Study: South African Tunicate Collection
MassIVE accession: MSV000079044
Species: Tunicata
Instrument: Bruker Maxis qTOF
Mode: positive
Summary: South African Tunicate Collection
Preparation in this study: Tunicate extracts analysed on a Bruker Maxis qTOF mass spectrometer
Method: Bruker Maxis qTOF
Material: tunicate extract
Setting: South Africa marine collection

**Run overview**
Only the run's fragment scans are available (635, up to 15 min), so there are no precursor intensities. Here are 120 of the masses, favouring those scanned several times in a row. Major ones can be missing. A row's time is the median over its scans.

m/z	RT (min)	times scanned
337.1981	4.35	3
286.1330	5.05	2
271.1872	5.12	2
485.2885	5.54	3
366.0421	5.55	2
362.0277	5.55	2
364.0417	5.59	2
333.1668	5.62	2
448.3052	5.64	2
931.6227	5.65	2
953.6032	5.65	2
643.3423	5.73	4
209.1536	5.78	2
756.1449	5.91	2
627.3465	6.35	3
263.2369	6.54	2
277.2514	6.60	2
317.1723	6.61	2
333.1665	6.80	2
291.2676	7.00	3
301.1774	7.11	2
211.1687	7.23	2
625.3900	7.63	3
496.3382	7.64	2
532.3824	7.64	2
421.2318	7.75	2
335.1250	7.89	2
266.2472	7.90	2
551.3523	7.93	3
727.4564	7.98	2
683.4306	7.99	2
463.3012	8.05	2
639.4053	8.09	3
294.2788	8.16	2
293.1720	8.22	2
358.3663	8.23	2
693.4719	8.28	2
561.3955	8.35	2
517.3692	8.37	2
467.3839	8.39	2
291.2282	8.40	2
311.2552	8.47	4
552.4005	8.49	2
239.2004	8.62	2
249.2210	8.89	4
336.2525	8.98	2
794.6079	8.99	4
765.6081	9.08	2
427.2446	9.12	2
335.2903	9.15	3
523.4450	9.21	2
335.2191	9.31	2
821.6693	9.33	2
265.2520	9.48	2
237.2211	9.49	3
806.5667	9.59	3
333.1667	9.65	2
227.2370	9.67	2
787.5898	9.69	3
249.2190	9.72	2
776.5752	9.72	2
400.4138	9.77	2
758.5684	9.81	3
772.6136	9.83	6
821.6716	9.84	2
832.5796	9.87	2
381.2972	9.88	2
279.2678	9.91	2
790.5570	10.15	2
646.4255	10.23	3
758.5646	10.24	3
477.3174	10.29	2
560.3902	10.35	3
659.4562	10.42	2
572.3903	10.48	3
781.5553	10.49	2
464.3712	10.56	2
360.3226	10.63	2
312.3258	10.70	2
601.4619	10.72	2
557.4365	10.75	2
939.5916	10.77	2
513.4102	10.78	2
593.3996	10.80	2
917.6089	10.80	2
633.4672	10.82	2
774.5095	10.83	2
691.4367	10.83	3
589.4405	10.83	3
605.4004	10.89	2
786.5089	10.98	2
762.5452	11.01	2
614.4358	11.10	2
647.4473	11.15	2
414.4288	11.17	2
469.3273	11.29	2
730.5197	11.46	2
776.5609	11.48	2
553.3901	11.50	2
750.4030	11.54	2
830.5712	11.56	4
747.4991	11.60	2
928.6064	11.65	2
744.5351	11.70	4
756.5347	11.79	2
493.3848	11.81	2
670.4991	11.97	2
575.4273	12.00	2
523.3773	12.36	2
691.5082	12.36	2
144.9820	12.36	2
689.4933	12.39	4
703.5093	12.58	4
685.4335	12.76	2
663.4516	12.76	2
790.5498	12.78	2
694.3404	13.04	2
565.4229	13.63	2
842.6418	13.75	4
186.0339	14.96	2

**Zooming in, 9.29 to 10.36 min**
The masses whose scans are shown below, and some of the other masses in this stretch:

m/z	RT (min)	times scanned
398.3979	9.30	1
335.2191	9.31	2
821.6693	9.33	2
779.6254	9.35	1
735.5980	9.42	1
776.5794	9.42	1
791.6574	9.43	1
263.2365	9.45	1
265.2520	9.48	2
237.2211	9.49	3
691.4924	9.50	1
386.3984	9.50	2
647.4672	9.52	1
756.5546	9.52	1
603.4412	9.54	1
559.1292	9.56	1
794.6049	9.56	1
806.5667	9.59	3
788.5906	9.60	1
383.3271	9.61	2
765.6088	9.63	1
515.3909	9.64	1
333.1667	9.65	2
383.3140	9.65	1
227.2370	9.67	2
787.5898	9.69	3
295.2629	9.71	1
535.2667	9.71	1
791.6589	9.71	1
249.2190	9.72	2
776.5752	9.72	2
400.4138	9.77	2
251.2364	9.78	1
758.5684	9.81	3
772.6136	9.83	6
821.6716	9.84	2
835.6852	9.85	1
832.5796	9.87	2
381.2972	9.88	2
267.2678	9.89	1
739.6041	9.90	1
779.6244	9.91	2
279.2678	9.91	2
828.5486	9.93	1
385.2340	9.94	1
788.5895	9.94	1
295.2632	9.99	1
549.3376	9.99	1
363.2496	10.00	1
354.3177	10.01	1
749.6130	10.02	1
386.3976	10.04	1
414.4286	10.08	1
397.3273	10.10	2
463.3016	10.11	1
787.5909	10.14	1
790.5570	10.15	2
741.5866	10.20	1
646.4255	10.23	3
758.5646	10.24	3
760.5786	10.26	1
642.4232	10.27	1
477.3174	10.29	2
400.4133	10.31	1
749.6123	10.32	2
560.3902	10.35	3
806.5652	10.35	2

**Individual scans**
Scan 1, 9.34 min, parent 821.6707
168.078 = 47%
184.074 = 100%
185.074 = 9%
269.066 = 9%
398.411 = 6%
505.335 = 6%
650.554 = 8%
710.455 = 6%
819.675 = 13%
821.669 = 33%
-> Best ion formula, uncertain: C45H94N2O8P+. Estimated probability 0.62.
Peak assignments: 821.669 = C45H94N2O8P+ precursor | 184.074 = C5H15NO4P+ | 168.078 = C5H15NO3P+

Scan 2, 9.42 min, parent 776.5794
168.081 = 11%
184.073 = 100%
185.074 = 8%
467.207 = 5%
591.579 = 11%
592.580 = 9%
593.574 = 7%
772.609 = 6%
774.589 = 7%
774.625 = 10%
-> Likely the lipid PC 34:1;O (C42H82NO9P, [M+H]+). Estimated probability 0.72.
Peak assignments: 184.073 = C5H15NO4P+ | 168.081 = C12H10N+

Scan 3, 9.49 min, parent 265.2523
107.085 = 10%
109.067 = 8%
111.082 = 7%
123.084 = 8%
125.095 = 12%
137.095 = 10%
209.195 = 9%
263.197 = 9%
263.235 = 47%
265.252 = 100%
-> Best ion formula, uncertain: C18H33O+.

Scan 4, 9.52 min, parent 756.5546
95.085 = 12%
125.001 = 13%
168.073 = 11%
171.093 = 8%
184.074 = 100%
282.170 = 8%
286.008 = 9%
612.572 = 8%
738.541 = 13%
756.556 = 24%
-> Lipid: PC 34:3 (C42H78NO8P, [M+H]+).
Peak assignments: 756.556 = C42H79NO8P+ precursor | 738.541 = C42H77NO7P+ | 612.572 = C41H74NO2+ | 282.170 = C15H24NO4+ | 184.074 = C5H15NO4P+ | 125.001 = C2H6O4P+ | 95.085 = C7H11+

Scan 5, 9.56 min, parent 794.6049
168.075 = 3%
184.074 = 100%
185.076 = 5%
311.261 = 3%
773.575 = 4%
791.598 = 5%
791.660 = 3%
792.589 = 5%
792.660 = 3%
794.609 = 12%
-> Lipid: PC O-38:5 (C46H84NO7P, [M+H]+).
Peak assignments: 794.609 = C46H85NO7P+ precursor | 184.074 = C5H15NO4P+

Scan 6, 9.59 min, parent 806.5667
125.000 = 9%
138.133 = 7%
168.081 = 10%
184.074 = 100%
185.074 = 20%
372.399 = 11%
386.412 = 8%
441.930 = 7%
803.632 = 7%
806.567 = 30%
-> PC 38:6, C46H80NO8P, [M+H]+; phosphatidylcholine by its class-specific fragments.
Peak assignments: 806.567 = C46H81NO8P+ precursor | 184.074 = C5H15NO4P+ | 168.081 = C12H10N+ | 125.000 = C2H6O4P+

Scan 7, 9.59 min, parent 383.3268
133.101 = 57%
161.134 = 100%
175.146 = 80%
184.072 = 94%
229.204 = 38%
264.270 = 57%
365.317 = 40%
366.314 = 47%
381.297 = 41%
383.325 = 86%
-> Precursor loses H2O to 365.317. By mass alone: 161.134 C12H17+. Formula: undetermined. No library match.

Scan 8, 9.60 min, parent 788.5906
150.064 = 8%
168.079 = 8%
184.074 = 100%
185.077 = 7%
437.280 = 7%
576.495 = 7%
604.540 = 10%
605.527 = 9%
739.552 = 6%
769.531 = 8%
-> Best ion formula, uncertain: C47H83NO6P+.
Peak assignments: 604.540 = C35H75NO4P+ | 437.280 = C25H42O4P+ | 184.074 = C5H15NO4P+ | 168.079 = C5H15NO3P+

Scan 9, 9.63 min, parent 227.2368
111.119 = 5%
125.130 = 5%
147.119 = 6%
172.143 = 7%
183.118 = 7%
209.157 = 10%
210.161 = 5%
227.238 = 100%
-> Best ion formula, uncertain: C15H31O+.

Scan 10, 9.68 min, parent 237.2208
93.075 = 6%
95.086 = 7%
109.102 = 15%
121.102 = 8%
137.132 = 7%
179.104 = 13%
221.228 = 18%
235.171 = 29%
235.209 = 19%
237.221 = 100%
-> C16H29O+; most likely C16H28O as [M+H]+. No structure assigned.

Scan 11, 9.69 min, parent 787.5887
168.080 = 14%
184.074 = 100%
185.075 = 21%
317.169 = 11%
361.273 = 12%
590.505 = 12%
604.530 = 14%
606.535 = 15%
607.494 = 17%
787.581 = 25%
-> Best ion formula, uncertain: C43H84N2O8P+. This scan alone may not settle the call. Estimated probability 0.60.
Peak assignments: 604.530 = C38H70NO4+ | 184.074 = C5H15NO4P+ | 168.080 = C5H15NO3P+

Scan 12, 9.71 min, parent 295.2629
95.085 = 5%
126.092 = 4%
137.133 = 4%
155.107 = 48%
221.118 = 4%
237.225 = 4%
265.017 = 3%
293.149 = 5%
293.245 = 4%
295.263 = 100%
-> C19H35O2+; most likely C19H34O2 as [M+H]+. No structure assigned. Estimated probability 0.78.
Peak assignments: 295.263 = C19H35O2+ precursor | 155.107 = C9H15O2+ | 137.133 = C10H17+ | 95.085 = C7H11+

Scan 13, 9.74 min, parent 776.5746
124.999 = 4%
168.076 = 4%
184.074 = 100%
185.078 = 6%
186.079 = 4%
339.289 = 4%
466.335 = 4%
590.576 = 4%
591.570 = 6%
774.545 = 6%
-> Likely the lipid PC 34:1;O (C42H82NO9P, [M+H]+). Estimated probability 0.83.
Peak assignments: 591.570 = C39H75O3+ | 339.289 = C21H39O3+ | 184.074 = C5H15NO4P+

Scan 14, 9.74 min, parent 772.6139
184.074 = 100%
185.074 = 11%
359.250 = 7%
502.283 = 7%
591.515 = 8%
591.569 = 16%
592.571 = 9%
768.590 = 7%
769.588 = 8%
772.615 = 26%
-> Formula: undetermined. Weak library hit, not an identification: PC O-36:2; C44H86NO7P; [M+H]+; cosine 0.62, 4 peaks.

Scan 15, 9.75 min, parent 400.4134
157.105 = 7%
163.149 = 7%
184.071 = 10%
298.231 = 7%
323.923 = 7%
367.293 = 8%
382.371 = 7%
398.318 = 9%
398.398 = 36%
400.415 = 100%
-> Best ion formula, uncertain: C25H54NO2+. This scan alone may not settle the call.

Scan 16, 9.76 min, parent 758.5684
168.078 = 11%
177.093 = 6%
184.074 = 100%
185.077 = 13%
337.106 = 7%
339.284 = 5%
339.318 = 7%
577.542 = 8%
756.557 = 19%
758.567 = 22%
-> [M+H]+ of PC 34:2, C42H80NO8P (rule-based lipid annotation). Sum composition; the individual chains are not resolved.
Peak assignments: 758.567 = C42H81NO8P+ precursor | 184.074 = C5H15NO4P+ | 168.078 = C5H15NO3P+

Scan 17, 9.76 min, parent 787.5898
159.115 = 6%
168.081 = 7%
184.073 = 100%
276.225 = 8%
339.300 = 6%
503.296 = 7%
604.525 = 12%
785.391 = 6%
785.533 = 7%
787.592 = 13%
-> C43H84N2O8P+; most likely C43H83N2O8P as [M+H]+. No structure assigned. This scan alone may not settle the call. Estimated probability 0.74.
Peak assignments: 787.592 = C43H84N2O8P+ precursor | 339.300 = C20H39N2O2+ | 184.073 = C5H15NO4P+ | 168.081 = C12H10N+

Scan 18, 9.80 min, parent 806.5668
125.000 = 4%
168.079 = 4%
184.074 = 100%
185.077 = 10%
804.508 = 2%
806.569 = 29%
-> PC 38:6, C46H80NO8P, [M+H]+; phosphatidylcholine by its class-specific fragments.
Peak assignments: 806.569 = C46H81NO8P+ precursor | 184.074 = C5H15NO4P+ | 168.079 = C5H15NO3P+ | 125.000 = C2H6O4P+

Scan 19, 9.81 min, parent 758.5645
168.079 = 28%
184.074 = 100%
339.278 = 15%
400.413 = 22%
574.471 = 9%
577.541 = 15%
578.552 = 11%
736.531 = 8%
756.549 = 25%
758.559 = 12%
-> PC 34:2, C42H80NO8P, [M+H]+; phosphatidylcholine by its class-specific fragments.
Peak assignments: 578.552 = C37H72NO3+ | 400.413 = C25H54NO2+ | 184.074 = C5H15NO4P+ | 168.079 = C5H15NO3P+

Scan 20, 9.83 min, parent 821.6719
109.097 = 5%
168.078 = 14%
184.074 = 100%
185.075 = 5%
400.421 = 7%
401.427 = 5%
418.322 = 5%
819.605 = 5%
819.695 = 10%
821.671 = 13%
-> Best ion formula, uncertain: C45H94N2O8P+. Estimated probability 0.62.
Peak assignments: 821.671 = C45H94N2O8P+ precursor | 184.074 = C5H15NO4P+ | 168.078 = C5H15NO3P+

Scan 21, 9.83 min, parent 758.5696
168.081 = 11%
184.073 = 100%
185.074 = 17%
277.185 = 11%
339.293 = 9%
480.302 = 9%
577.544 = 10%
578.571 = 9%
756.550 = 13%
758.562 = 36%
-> Lipid: PC 34:2 (C42H80NO8P, [M+H]+).
Peak assignments: 758.562 = C42H81NO8P+ precursor | 578.571 = C41H72N+ | 184.073 = C5H15NO4P+ | 168.081 = C12H10N+

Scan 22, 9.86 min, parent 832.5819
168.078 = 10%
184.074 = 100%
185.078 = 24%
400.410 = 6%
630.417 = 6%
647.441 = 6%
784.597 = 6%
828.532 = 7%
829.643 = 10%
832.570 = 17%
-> PC 40:7, C48H82NO8P, [M+H]+; phosphatidylcholine by its class-specific fragments. Sum composition; the individual chains are not resolved.
Peak assignments: 647.441 = C38H64O6P+ | 630.417 = C33H61NO8P+ | 184.074 = C5H15NO4P+ | 168.078 = C5H15NO3P+

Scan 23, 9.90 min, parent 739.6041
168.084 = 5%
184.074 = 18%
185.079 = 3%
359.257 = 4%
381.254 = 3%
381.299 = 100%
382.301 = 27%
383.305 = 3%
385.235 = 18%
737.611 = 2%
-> Composition C42H84NaO8+; not identified further. Estimated probability 0.96.

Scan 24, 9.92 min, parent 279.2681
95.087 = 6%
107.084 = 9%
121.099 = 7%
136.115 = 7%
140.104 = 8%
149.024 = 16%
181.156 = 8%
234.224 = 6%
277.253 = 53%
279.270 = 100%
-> Best ion formula, uncertain: C19H35O+. This scan alone may not settle the call.

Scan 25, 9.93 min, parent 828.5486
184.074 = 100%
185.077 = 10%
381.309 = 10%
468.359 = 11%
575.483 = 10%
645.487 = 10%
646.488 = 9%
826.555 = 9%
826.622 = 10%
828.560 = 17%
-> Composition C46H80NNaO8P+; not identified further. Estimated probability 0.96. Class: Glycerophospholipids. Another ion of the same compound would help confirm this.

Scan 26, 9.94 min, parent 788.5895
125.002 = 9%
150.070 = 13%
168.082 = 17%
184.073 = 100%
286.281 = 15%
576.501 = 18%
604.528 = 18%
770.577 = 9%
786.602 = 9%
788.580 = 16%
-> Formula: undetermined. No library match.

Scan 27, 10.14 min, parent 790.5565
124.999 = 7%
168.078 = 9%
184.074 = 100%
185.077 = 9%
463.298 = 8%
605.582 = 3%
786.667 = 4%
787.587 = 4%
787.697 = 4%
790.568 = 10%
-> C42H81NO10P+; most likely C42H80NO10P as [M+H]+. No structure assigned. Estimated probability 0.89.
Peak assignments: 790.568 = C42H81NO10P+ precursor | 184.074 = C5H15NO4P+ | 168.078 = C5H15NO3P+ | 124.999 = C2H6O4P+

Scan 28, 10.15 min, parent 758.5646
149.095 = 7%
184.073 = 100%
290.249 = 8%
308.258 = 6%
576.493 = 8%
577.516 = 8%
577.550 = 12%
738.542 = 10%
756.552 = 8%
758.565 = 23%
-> [M+H]+ of PC 34:2, C42H80NO8P (rule-based lipid annotation).
Peak assignments: 758.565 = C42H81NO8P+ precursor | 308.258 = C19H34NO2+ | 290.249 = C19H32NO+ | 184.073 = C5H15NO4P+

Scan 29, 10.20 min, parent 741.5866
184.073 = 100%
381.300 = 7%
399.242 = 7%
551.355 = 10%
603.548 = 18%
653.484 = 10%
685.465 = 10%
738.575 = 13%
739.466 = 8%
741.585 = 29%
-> Best ion formula, uncertain: C42H82N2O6P+. This scan alone may not settle the call. Estimated probability 0.67.
Peak assignments: 741.585 = C42H82N2O6P+ precursor | 184.073 = C5H15NO4P+

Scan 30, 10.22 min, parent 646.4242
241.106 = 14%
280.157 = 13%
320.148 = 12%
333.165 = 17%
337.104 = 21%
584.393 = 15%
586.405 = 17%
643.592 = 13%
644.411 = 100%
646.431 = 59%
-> Best ion formula, uncertain: C35H61NNaO8+. This scan alone may not settle the call. Estimated probability 0.57.
Peak assignments: 646.431 = C35H61NNaO8+ precursor | 586.405 = C33H57NNaO6+ | 280.157 = C15H22NO4+

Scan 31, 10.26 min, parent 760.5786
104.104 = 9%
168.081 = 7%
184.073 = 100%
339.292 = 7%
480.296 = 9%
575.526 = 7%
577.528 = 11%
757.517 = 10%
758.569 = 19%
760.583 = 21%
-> Likely the lipid PC 34:2 (C42H80NO8P, [M+H]+). The selected precursor is its M+2 isotope peak. Estimated probability 0.75.

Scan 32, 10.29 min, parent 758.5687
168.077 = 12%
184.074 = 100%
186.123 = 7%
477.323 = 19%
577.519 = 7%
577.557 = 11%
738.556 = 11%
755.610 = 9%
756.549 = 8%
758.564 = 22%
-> Lipid: PC 34:2 (C42H80NO8P, [M+H]+).
Peak assignments: 758.564 = C42H81NO8P+ precursor | 577.557 = C38H73O3+ | 577.519 = C37H69O4+ | 184.074 = C5H15NO4P+

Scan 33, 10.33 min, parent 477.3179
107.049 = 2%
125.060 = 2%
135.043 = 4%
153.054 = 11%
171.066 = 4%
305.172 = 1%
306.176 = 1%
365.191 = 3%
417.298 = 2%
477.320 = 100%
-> C26H46NaO6+; most likely C26H46O6 as [M+Na]+. No structure assigned. Estimated probability 0.87.
Ranked candidates for C26H46O6 [M+Na]+: CCCCC(CC)COC(=O)C1CCC(OC(C)=O)CC1C(=O)OCC(CC)CCCC (in silico): 0.06 | CCCCC(CC)COC(=O)C1CC(OC(C)=O)CC(C(=O)OCC(CC)CCCC)C1 (in silico): 0.04 | something else: 0.90
Peak assignments: 477.320 = C26H46NaO6+ precursor | 417.298 = C24H42NaO4+ | 365.191 = C18H30NaO6+ | 305.172 = C16H26NaO4+ | 171.066 = C8H11O4+ | 153.054 = C8H9O3+ | 125.060 = C7H9O2+ | 107.049 = C7H7O+

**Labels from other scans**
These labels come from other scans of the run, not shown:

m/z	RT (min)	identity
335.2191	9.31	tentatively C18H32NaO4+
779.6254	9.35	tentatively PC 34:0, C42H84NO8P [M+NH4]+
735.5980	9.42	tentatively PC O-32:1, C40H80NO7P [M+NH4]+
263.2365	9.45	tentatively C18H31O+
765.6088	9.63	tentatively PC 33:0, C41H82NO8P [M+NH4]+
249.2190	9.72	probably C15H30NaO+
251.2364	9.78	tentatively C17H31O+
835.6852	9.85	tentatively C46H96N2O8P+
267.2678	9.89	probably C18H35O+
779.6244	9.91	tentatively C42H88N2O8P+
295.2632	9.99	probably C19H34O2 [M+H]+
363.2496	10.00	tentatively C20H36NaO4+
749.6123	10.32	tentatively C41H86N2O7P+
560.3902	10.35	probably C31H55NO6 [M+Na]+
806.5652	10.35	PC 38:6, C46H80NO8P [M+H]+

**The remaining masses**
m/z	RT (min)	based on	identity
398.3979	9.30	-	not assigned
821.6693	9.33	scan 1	tentatively C45H94N2O8P+
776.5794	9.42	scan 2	likely PC 34:1;O, C42H82NO9P [M+H]+
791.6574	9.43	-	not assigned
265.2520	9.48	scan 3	tentatively C18H33O+
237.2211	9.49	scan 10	probably C16H28O [M+H]+
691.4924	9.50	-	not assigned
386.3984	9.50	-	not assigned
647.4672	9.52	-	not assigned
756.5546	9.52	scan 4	PC 34:3, C42H78NO8P [M+H]+
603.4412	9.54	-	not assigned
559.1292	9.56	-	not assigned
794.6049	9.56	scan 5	PC O-38:5, C46H84NO7P [M+H]+
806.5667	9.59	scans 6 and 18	PC 38:6, C46H80NO8P [M+H]+
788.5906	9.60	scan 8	tentatively C47H83NO6P+
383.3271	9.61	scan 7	not assigned
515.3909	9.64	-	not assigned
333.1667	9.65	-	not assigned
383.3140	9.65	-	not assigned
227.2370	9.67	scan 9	tentatively C15H31O+
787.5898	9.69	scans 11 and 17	probably C43H83N2O8P [M+H]+
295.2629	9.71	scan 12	probably C19H34O2 [M+H]+
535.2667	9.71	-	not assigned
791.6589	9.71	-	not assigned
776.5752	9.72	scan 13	likely PC 34:1;O, C42H82NO9P [M+H]+
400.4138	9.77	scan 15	tentatively C25H54NO2+
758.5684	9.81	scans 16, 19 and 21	PC 34:2, C42H80NO8P [M+H]+
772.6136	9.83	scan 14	not assigned
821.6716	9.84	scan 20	tentatively C45H94N2O8P+
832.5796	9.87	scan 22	PC 40:7, C48H82NO8P [M+H]+
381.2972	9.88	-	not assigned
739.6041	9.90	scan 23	C42H84NaO8+
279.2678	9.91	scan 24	tentatively C19H35O+
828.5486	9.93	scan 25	probably C46H80NNaO8P+
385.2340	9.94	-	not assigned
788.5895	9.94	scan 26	not assigned
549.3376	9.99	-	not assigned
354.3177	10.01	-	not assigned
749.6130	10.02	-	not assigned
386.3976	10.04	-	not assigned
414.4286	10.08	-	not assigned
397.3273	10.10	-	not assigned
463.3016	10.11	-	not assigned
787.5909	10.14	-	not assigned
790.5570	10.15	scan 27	probably C42H80NO10P [M+H]+
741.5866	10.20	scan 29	tentatively C42H82N2O6P+
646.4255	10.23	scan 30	tentatively C35H61NNaO8+
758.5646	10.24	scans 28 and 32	PC 34:2, C42H80NO8P [M+H]+
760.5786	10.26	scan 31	perhaps an isotope peak of C42H81NO8P+
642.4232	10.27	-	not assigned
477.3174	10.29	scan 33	probably C26H46O6 [M+Na]+
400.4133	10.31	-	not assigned